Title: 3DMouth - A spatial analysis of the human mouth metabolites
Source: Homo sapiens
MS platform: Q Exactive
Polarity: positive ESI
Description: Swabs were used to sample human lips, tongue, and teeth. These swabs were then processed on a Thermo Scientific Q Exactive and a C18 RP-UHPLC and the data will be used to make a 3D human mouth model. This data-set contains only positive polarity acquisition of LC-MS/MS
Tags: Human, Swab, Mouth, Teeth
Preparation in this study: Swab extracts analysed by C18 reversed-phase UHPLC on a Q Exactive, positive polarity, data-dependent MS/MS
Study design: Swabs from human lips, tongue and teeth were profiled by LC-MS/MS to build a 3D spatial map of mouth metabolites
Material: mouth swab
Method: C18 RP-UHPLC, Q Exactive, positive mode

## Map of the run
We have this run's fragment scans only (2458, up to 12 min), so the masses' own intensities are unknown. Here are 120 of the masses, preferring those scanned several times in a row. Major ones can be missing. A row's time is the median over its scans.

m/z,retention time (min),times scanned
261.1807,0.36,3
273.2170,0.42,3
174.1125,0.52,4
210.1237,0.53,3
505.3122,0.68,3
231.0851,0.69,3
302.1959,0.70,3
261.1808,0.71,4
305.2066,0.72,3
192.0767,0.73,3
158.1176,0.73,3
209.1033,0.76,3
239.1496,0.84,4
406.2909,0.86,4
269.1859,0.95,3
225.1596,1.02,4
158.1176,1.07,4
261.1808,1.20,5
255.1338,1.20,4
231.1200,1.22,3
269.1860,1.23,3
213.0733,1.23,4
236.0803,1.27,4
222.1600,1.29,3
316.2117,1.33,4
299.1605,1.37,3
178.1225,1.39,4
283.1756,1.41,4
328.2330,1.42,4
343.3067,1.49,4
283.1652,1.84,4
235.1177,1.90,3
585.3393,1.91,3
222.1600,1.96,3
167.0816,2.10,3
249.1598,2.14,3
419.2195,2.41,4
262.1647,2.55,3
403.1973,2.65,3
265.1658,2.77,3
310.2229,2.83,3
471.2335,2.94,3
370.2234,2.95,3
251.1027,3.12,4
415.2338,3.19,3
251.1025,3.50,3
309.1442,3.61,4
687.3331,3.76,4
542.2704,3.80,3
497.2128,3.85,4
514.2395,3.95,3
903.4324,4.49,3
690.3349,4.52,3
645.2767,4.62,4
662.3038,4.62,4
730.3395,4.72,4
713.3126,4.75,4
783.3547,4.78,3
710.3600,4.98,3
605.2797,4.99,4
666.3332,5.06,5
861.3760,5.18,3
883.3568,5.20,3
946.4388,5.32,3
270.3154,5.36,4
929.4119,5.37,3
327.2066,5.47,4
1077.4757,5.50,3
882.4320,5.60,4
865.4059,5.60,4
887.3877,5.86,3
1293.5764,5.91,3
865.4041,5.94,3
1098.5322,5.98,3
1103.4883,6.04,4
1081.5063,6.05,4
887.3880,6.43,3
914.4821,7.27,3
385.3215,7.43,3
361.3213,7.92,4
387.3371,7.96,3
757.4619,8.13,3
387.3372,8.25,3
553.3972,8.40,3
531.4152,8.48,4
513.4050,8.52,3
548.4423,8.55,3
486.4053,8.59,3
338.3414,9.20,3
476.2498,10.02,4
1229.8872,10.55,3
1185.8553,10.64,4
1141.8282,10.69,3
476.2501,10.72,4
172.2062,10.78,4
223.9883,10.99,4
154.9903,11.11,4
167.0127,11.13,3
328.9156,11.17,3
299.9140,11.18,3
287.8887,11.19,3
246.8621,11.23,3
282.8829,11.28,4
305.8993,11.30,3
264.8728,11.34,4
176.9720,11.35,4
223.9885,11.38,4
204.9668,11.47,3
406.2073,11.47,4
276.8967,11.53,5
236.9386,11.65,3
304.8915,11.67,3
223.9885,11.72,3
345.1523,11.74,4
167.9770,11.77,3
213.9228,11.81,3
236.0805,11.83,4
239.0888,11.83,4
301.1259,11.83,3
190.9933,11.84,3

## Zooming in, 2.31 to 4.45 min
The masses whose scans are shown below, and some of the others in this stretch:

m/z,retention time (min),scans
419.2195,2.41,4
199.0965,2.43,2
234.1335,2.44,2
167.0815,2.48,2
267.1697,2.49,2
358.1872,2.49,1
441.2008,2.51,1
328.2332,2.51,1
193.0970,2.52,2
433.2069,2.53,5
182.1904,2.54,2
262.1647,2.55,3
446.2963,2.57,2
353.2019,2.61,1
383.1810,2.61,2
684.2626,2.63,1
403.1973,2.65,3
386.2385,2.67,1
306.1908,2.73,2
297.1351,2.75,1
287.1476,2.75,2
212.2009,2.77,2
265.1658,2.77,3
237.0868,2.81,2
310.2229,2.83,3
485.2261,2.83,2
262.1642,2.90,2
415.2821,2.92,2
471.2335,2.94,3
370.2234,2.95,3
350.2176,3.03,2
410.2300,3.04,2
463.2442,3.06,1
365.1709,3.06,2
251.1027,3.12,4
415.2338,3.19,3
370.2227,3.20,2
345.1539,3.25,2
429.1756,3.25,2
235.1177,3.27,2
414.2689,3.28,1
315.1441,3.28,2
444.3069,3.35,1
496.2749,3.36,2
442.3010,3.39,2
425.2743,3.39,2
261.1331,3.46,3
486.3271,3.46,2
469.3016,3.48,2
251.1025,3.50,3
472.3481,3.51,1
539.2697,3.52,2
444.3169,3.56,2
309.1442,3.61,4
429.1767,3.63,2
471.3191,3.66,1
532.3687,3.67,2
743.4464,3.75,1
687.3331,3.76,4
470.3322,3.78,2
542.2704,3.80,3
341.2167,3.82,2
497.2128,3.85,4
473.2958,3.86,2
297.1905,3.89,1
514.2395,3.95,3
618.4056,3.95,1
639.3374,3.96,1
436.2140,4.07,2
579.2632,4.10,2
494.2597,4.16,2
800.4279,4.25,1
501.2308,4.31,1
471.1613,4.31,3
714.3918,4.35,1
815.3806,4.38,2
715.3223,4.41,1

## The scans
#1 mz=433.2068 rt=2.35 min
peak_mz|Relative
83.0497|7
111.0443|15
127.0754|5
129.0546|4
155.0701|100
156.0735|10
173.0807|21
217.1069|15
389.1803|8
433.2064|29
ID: [M+H]+ of C20H32O10; best candidate, uncertain: 1,4,7,14,17,20-hexaoxacyclohexacosane-8,13,21,26-tetrone, O=C1CCCCC(=O)OCCOCCOC(=O)CCCCC(=O)OCCOCCO1. Confidence 0.67. Likely class: Carboxylic acids and derivatives.
Assigned peaks: 83.0497 = C5H7O+; 111.0443 = C6H7O2+; 127.0754 = C7H11O2+; 129.0546 = C6H9O3+; 173.0807 = C8H13O4+; 217.1069 = C10H17O5+; 389.1803 = C18H29O9+; 433.2064 = C20H33O10+ (precursor)
Ranked candidates for C20H32O10 [M+H]+: 67% 1,4,7,14,17,20-hexaoxacyclohexacosane-8,13,21,26-tetrone, O=C1CCCCC(=O)OCCOCCOC(=O)CCCCC(=O)OCCOCCO1; 33% not listed

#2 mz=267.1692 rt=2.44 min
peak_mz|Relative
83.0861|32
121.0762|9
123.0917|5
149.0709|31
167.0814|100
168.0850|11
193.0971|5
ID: Best ion formula, uncertain: C14H23N2O3+. Confidence 0.86.
Assigned peaks: 83.0861 = C6H11+; 121.0762 = C7H9N2+; 123.0917 = C7H11N2+; 149.0709 = C8H9N2O+; 167.0814 = C8H11N2O2+; 193.0971 = C10H13N2O2+

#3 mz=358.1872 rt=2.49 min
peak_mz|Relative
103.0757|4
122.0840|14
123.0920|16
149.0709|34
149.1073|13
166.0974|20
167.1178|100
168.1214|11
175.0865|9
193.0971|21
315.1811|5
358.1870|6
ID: Likely formula C18H23N5O3 ([M+H]+, ion C18H24N5O3+). Confidence 0.86.
Assigned peaks: 103.0757 = C5H11O2+; 122.0840 = C7H10N2+•; 123.0920 = C7H11N2+; 149.0709 = C8H9N2O+; 149.1073 = C9H13N2+; 166.0974 = C8H12N3O+; 167.1178 = C9H15N2O+; 175.0865 = C10H11N2O+; 193.0971 = C10H13N2O2+; 315.1811 = C17H23N4O2+; 358.1870 = C18H24N5O3+ (precursor)

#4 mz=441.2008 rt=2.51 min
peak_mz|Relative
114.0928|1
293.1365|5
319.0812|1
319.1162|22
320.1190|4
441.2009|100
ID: Tentatively Cc1ccc(NC(=O)NC(C)c2ccccn2)cc1NC(=O)NC(C)c1ccccn1 or a related isomer (C23H26N6O2, [M+Na]+). Confidence 0.50. Likely class: Benzene and substituted derivatives. Another ion of the same compound would help confirm this.
Assigned peaks: 114.0928 = C6H12NO+; 293.1365 = C15H18N4NaO+; 319.1162 = C16H16N4NaO2+; 441.2009 = C23H26N6NaO2+ (precursor)

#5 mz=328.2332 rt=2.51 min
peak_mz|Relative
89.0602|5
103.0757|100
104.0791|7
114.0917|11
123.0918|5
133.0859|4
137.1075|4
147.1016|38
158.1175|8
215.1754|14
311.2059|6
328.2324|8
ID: [M+NH4]+ of C14H30O7; best candidate, uncertain: COCCOCCOCCOCCOCCOCCOC. Confidence 0.57. Likely class: Organooxygen compounds.
Assigned peaks: 89.0602 = C4H9O2+; 103.0757 = C5H11O2+; 133.0859 = C6H13O3+; 147.1016 = C7H15O3+; 158.1175 = C8H16NO2+; 311.2059 = C14H31O7+; 328.2324 = C14H34NO7+ (precursor)
Ranked candidates for C14H30O7 [M+NH4]+: 57% COCCOCCOCCOCCOCCOCCOC; 43% not listed

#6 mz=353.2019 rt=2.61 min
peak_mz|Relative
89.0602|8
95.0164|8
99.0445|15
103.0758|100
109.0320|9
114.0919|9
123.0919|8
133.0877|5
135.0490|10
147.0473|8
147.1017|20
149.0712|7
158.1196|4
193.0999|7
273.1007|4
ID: Small ions: 123.0919 C7H11N2+, 89.0602 C4H9O2+.

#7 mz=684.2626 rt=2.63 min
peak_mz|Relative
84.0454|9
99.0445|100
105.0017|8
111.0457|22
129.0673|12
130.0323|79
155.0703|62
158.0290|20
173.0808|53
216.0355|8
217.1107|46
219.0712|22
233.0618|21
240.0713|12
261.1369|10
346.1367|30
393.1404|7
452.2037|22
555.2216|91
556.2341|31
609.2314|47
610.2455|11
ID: Best ion formula, uncertain: C27H46N3O15S+. Confidence 0.51.
Assigned peaks: 84.0454 = C4H6NO+; 99.0445 = C5H7O2+; 105.0017 = C3H5O2S+; 129.0673 = C5H9N2O2+; 130.0323 = C5H8NOS+; 158.0290 = C2H8NO7+; 173.0808 = C8H13O4+; 216.0355 = C4H10NO9+; 217.1107 = C13H15NO2+•; 219.0712 = C12H13NOS+•; 261.1369 = C15H19NO3+•; 393.1404 = C16H25O11+; 452.2037 = C21H30N3O8+; 609.2314 = C25H41N2O13S+; 610.2455 = C24H40N3O15+
Ranked candidates for C27H45N3O15S [M+H]+: 20% NC(CCC(=O)NC(CSCCC(=O)OCCOCCOCCOCCOC(=O)CCCCC(=O)O)C(=O)NCC(=O)O)C(=O)O (in silico); 80% not listed

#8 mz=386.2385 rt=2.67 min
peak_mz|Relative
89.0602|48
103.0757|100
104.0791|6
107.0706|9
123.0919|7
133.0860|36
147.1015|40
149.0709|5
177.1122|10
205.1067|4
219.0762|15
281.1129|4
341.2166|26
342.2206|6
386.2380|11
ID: Likely formula C16H32O9 ([M+NH4]+, ion C16H36NO9+). Confidence 0.89. Likely class: Carboxylic acids and derivatives.
Assigned peaks: 89.0602 = C4H9O2+; 103.0757 = C5H11O2+; 107.0706 = C4H11O3+; 133.0860 = C6H13O3+; 147.1015 = C7H15O3+; 177.1122 = C8H17O4+; 205.1067 = C9H17O5+; 341.2166 = C15H33O8+; 386.2380 = C16H36NO9+ (precursor)
Ranked candidates for C16H32O9 [M+NH4]+: 49% COCCOCCOCCOCCOCCOCCOCCOC=O; 17% COCCOCCOCCOCCOCCOCCOCCC(=O)O; 34% not listed

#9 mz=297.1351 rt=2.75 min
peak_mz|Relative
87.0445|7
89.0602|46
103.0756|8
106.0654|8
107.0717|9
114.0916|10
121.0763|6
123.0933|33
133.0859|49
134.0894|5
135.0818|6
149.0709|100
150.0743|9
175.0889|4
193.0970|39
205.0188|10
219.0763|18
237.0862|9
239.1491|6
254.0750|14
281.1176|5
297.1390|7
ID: Possibly a dimer of the ion at 149.0709. Small ions: 135.0818 C9H11O+, 121.0763 C7H9N2+, 106.0654 C7H8N+, 89.0602 C4H9O2+, 87.0445 C4H7O2+. Commonly read as 89.0602 (polyethylene glycol unit), though other structures fit.

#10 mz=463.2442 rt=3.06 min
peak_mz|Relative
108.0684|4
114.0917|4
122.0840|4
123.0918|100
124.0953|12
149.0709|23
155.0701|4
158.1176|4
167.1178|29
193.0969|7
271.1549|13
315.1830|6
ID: Likely formula C25H30N6O3 ([M+H]+, ion C25H31N6O3+). Confidence 0.86. Likely class: Benzene and substituted derivatives.
Assigned peaks: 114.0917 = C6H12NO+; 123.0918 = C7H11N2+; 149.0709 = C8H9N2O+; 158.1176 = C8H16NO2+; 167.1178 = C9H15N2O+; 193.0969 = C10H13N2O2+; 271.1549 = C15H19N4O+; 315.1830 = C17H23N4O2+

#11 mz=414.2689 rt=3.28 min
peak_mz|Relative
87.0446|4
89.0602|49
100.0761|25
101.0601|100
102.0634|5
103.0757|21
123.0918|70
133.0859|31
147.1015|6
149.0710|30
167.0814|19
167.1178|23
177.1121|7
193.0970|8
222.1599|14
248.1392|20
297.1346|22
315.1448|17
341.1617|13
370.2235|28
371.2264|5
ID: Best ion formula, uncertain: C18H40NO9+. Confidence 0.80.
Assigned peaks: 87.0446 = C4H7O2+; 89.0602 = C4H9O2+; 101.0601 = C5H9O2+; 103.0757 = C5H11O2+; 133.0859 = C6H13O3+; 147.1015 = C7H15O3+; 177.1121 = C8H17O4+

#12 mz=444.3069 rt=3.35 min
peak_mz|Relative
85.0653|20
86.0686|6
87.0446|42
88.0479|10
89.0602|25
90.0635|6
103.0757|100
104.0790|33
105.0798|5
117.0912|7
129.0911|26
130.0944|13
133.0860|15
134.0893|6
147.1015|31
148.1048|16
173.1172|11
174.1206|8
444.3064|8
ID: Best ion formula, uncertain: C20H44NO9+. What was isolated is the M+2 isotope of that ion. Confidence 0.51.

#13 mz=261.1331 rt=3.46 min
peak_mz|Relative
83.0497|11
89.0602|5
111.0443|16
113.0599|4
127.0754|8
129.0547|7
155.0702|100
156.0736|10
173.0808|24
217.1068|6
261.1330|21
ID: Likely magnesium adduct ion: MgC12H19N3O2+. Confidence 0.65.

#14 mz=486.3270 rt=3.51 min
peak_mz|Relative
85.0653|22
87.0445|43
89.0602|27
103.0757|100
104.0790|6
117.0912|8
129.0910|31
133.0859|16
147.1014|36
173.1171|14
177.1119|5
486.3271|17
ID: [M+NH4]+ of C22H44O10; best candidate, uncertain: C=CCOCCOCCOCCOCCOCCOCCOCCOCCOCCOC. Confidence 0.61. Likely class: Organooxygen compounds.
Assigned peaks: 85.0653 = C5H9O+; 87.0445 = C4H7O2+; 89.0602 = C4H9O2+; 103.0757 = C5H11O2+; 117.0912 = C6H13O2+; 129.0910 = C7H13O2+; 133.0859 = C6H13O3+; 147.1014 = C7H15O3+; 173.1171 = C9H17O3+; 177.1119 = C8H17O4+; 486.3271 = C22H48NO10+ (precursor)
Ranked candidates for C22H44O10 [M+NH4]+: 61% C=CCOCCOCCOCCOCCOCCOCCOCCOCCOCCOC; 39% not listed

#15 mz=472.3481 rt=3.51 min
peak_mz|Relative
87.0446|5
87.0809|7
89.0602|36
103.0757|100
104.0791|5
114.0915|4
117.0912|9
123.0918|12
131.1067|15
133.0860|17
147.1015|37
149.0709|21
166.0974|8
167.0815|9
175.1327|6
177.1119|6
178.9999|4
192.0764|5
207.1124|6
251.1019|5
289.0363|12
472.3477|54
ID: Likely formula C22H46O9 ([M+NH4]+, ion C22H50NO9+). Confidence 0.88. Likely class: Organooxygen compounds.
Assigned peaks: 87.0446 = C4H7O2+; 87.0809 = C5H11O+; 89.0602 = C4H9O2+; 103.0757 = C5H11O2+; 117.0912 = C6H13O2+; 131.1067 = C7H15O2+; 133.0860 = C6H13O3+; 147.1015 = C7H15O3+; 175.1327 = C9H19O3+; 177.1119 = C8H17O4+; 472.3477 = C22H50NO9+ (precursor)
Ranked candidates for C22H46O9 [M+NH4]+: 9% CC(C)OCCOCCOCCOCCOCCOCCOCCOCCOC(C)C; 9% CCC(C)COCCOCCOCCOCCOCCOCCOCCOCCOC; 7% CCCCCOCCOCCOCCOCCOCCOCCOCCOCCOC; 75% not listed

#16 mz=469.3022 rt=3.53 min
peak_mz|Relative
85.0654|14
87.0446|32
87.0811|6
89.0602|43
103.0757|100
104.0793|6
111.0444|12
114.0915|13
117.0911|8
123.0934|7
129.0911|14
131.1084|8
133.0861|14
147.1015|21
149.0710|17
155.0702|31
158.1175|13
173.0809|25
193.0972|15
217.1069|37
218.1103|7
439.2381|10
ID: Elutes with scan 14, and the two masses fit one molecule, C22H44O10, as [M+NH4]+ there and [M+H]+ here. That would make the ion C22H45O10+.
Assigned peaks: 85.0654 = C5H9O+; 87.0446 = C4H7O2+; 87.0811 = C5H11O+; 89.0602 = C4H9O2+; 103.0757 = C5H11O2+; 111.0444 = C6H7O2+; 117.0911 = C6H13O2+; 129.0911 = C7H13O2+; 133.0861 = C6H13O3+; 147.1015 = C7H15O3+; 173.0809 = C8H13O4+; 217.1069 = C10H17O5+

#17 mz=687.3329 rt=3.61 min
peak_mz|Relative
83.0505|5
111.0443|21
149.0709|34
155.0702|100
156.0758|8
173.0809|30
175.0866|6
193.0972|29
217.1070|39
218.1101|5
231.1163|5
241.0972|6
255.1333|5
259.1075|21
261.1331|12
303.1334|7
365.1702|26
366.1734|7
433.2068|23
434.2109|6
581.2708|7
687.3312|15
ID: Best ion formula, uncertain: C32H51N2O14+. Confidence 0.85.
Assigned peaks: 83.0505 = C5H7O+; 111.0443 = C6H7O2+; 149.0709 = C8H9N2O+; 173.0809 = C8H13O4+; 193.0972 = C10H13N2O2+; 217.1070 = C10H17O5+; 231.1163 = C18H15+; 241.0972 = C14H13N2O2+; 255.1333 = C12H19N2O4+; 259.1075 = C14H15N2O3+; 261.1331 = C12H21O6+; 303.1334 = C16H19N2O4+; 365.1702 = C18H25N2O6+; 581.2708 = C28H41N2O11+; 687.3312 = C32H51N2O14+ (precursor)

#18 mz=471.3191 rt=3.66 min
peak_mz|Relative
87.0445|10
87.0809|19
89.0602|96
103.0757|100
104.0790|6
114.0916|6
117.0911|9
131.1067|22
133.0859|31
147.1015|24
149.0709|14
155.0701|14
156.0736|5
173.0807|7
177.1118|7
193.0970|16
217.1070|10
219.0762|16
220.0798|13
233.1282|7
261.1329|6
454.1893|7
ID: Small ions: 89.0602 C4H9O2+, 87.0445 C4H7O2+. Commonly read as 89.0602 (polyethylene glycol unit), though other structures fit.

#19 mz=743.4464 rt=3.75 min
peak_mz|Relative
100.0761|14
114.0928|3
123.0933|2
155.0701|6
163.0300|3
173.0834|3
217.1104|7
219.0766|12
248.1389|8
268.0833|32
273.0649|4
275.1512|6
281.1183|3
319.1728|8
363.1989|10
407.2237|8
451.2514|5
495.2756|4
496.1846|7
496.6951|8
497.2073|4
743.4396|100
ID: Small ions: 114.0928 C6H12NO+.

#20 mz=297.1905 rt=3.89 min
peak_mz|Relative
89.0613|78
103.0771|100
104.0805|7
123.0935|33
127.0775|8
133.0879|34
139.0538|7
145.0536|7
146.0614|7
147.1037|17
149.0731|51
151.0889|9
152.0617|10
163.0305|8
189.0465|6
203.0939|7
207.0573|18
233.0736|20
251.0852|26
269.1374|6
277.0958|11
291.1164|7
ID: Best ion formula, uncertain: C13H29O7+. This scan alone may not settle the call. Much of the strong signal is not assigned to this ion.

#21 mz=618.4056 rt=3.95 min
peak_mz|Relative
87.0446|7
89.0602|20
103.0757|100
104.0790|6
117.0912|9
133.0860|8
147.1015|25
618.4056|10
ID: [M+NH4]+ of C28H56O13; best candidate, uncertain: C=CCOCCOCCOCCOCCOCCOCCOCCOCCOCCOCCOCCOCCOC. Confidence 0.56. Likely class: Organooxygen compounds.
Assigned peaks: 87.0446 = C4H7O2+; 89.0602 = C4H9O2+; 103.0757 = C5H11O2+; 117.0912 = C6H13O2+; 133.0860 = C6H13O3+; 147.1015 = C7H15O3+; 618.4056 = C28H60NO13+ (precursor)
Ranked candidates for C28H56O13 [M+NH4]+: 56% C=CCOCCOCCOCCOCCOCCOCCOCCOCCOCCOCCOCCOCCOC; 5% COCCOCCOCCOCCOCCOCCOCCOCCOCCOCCOCCOC1CCCCO1; 3% C=COCCCOCCOCCOCCOCCOCCOCCOCCOCCOCCOCCOCCOC; 36% not listed

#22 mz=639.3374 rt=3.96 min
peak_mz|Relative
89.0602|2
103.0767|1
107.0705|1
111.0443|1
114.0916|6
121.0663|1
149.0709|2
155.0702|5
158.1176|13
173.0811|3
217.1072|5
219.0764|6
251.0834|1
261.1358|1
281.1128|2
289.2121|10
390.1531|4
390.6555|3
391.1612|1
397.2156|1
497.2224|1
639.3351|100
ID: Comes out with scan 21, and the two masses fit one molecule, C28H56O13, as [M+NH4]+ there and [M+K]+ here. That would make the ion C28H56KO13+.

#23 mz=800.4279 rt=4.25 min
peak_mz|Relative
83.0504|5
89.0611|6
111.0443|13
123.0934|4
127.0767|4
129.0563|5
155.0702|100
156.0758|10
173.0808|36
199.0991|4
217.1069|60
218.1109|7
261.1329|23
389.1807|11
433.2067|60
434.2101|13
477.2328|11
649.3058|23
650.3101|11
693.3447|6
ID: Small ions: 89.0611 C4H9O2+, 83.0504 C5H7O+.

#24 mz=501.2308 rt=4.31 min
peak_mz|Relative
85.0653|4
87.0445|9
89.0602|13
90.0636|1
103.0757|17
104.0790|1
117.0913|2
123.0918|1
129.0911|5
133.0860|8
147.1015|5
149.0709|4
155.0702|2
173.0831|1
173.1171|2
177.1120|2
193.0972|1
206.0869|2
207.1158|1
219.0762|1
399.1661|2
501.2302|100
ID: Likely formula C22H38O11 ([M+Na]+, ion C22H38NaO11+). Another ion of the same compound would help confirm this. Confidence 0.72.
Assigned peaks: 85.0653 = C5H9O+; 87.0445 = C4H7O2+; 89.0602 = C4H9O2+; 103.0757 = C5H11O2+; 117.0913 = C6H13O2+; 129.0911 = C7H13O2+; 133.0860 = C6H13O3+; 147.1015 = C7H15O3+; 173.1171 = C9H17O3+; 177.1120 = C8H17O4+; 501.2302 = C22H38NaO11+ (precursor)

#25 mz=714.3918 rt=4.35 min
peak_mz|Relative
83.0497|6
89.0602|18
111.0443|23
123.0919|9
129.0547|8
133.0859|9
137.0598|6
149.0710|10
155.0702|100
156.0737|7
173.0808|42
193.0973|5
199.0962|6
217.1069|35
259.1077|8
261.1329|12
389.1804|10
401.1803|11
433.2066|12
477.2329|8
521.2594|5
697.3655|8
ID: Likely formula C32H56O16 ([M+NH4]+, ion C32H60NO16+). Confidence 0.89.
Assigned peaks: 83.0497 = C5H7O+; 89.0602 = C4H9O2+; 111.0443 = C6H7O2+; 129.0547 = C6H9O3+; 133.0859 = C6H13O3+; 137.0598 = C8H9O2+; 173.0808 = C8H13O4+; 199.0962 = C10H15O4+; 217.1069 = C10H17O5+; 261.1329 = C12H21O6+; 389.1804 = C18H29O9+; 433.2066 = C20H33O10+; 477.2329 = C22H37O11+; 521.2594 = C24H41O12+; 697.3655 = C32H57O16+

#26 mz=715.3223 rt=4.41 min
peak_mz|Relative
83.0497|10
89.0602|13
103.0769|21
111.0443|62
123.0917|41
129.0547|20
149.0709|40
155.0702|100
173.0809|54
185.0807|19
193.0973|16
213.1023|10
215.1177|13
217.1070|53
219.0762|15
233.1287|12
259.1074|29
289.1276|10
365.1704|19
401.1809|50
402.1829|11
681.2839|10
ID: Small ions: 123.0917 C7H11N2+, 103.0769 C5H11O2+, 89.0602 C4H9O2+.

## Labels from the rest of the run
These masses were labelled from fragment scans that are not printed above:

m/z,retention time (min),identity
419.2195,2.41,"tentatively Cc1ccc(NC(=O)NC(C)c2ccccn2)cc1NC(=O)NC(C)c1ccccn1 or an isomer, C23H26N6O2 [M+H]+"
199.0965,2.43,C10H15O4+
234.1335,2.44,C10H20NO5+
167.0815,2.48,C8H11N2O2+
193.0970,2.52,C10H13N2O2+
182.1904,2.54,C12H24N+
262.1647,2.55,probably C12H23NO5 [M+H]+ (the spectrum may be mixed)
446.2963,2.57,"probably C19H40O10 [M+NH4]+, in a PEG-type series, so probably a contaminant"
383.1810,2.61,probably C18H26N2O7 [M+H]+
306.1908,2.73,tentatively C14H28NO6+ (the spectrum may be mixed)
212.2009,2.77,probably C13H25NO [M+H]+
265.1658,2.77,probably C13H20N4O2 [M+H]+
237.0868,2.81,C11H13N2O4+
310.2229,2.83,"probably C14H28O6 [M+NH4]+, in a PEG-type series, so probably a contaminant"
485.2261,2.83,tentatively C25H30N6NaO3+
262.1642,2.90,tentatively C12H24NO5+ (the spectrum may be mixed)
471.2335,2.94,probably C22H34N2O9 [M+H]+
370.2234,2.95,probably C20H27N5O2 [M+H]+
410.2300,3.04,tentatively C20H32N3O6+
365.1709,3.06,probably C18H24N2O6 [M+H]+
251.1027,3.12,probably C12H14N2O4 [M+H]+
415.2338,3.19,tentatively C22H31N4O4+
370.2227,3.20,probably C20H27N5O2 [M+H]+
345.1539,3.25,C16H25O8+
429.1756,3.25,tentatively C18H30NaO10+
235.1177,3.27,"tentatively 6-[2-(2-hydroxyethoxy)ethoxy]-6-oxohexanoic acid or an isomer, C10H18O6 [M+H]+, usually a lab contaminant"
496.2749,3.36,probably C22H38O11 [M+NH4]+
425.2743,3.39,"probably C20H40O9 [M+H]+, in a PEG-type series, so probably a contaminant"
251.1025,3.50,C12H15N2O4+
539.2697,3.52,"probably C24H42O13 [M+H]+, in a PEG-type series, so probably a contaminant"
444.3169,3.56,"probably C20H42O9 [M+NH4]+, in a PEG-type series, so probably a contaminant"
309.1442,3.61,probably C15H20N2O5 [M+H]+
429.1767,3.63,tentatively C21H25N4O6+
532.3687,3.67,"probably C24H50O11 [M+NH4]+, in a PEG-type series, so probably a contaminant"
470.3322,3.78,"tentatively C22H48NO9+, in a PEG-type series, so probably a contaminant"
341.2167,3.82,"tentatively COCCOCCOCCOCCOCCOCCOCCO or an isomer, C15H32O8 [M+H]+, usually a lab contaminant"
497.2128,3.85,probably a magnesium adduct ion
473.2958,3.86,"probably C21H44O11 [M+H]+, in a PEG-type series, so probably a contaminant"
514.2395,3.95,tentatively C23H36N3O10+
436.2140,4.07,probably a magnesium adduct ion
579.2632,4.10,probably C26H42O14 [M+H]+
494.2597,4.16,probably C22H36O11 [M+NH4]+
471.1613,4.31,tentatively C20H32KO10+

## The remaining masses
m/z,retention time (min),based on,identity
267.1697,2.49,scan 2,tentatively C14H23N2O3+
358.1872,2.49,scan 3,probably C18H23N5O3 [M+H]+
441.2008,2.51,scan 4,"tentatively Cc1ccc(NC(=O)NC(C)c2ccccn2)cc1NC(=O)NC(C)c1ccccn1 or an isomer, C23H26N6O2 [M+Na]+"
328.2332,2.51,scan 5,"tentatively COCCOCCOCCOCCOCCOCCOC, C14H30O7 [M+NH4]+, usually a lab contaminant"
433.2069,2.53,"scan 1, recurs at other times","tentatively 1,4,7,14,17,20-hexaoxacyclohexacosane-8,13,21,26-tetrone, C20H32O10 [M+H]+, usually a lab contaminant (perhaps background, or a peak's tail)"
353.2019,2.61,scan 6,no label
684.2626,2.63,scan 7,tentatively C27H46N3O15S+
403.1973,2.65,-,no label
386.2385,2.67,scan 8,probably C16H32O9 [M+NH4]+
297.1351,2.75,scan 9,no label
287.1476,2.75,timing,probably [M+Na]+ of the molecule that gives 265.1658 (C13H20N4O2)
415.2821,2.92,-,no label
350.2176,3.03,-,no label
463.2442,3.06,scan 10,probably C25H30N6O3 [M+H]+
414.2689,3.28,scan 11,tentatively C18H40NO9+
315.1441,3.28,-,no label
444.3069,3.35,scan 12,perhaps an isotope peak of C20H44NO9+
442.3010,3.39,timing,"probably [M+NH4]+ of the molecule that gives 425.2743 (C20H40O9), in a PEG-type series, so probably a contaminant"
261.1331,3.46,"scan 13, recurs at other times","probably a magnesium adduct ion (perhaps background, or a peak's tail)"
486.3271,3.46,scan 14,"tentatively C=CCOCCOCCOCCOCCOCCOCCOCCOCCOCCOC, C22H44O10 [M+NH4]+, usually a lab contaminant"
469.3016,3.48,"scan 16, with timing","probably [M+H]+ of the molecule that gives 486.3271 (tentatively C=CCOCCOCCOCCOCCOCCOCCOCCOCCOCCOC), usually a lab contaminant"
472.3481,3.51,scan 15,probably C22H46O9 [M+NH4]+
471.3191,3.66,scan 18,no label
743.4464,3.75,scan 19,no label
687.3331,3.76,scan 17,tentatively C32H51N2O14+
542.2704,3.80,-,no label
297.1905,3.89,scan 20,"tentatively C13H29O7+ (the spectrum may be mixed), in a PEG-type series, so probably a contaminant"
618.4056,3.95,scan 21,"tentatively C=CCOCCOCCOCCOCCOCCOCCOCCOCCOCCOCCOCCOCCOC, C28H56O13 [M+NH4]+, usually a lab contaminant"
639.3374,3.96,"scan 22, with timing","probably [M+K]+ of the molecule that gives 618.4056 (tentatively C=CCOCCOCCOCCOCCOCCOCCOCCOCCOCCOCCOCCOCCOC), usually a lab contaminant"
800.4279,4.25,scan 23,no label
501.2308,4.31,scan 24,probably C22H38O11 [M+Na]+
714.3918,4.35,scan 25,probably C32H56O16 [M+NH4]+
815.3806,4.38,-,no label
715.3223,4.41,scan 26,no label

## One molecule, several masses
- At 2.77 min, 2 masses probably come from one molecule, C13H20N4O2: 265.1658 [M+H]+ and 287.1476 [M+Na]+.
- At 3.39 min, 2 masses probably come from one molecule, C20H40O9, in a PEG-type series, so probably a contaminant: 425.2743 [M+H]+ and 442.3010 [M+NH4]+.
- At 3.46 min, 2 masses probably come from one molecule, tentatively C=CCOCCOCCOCCOCCOCCOCCOCCOCCOCCOC (C22H44O10), usually a lab contaminant: 486.3271 [M+NH4]+ and 469.3016 [M+H]+.
- At 3.95 min, 2 masses probably come from one molecule, tentatively C=CCOCCOCCOCCOCCOCCOCCOCCOCCOCCOCCOCCOCCOC (C28H56O13), usually a lab contaminant: 618.4056 [M+NH4]+ and 639.3374 [M+K]+.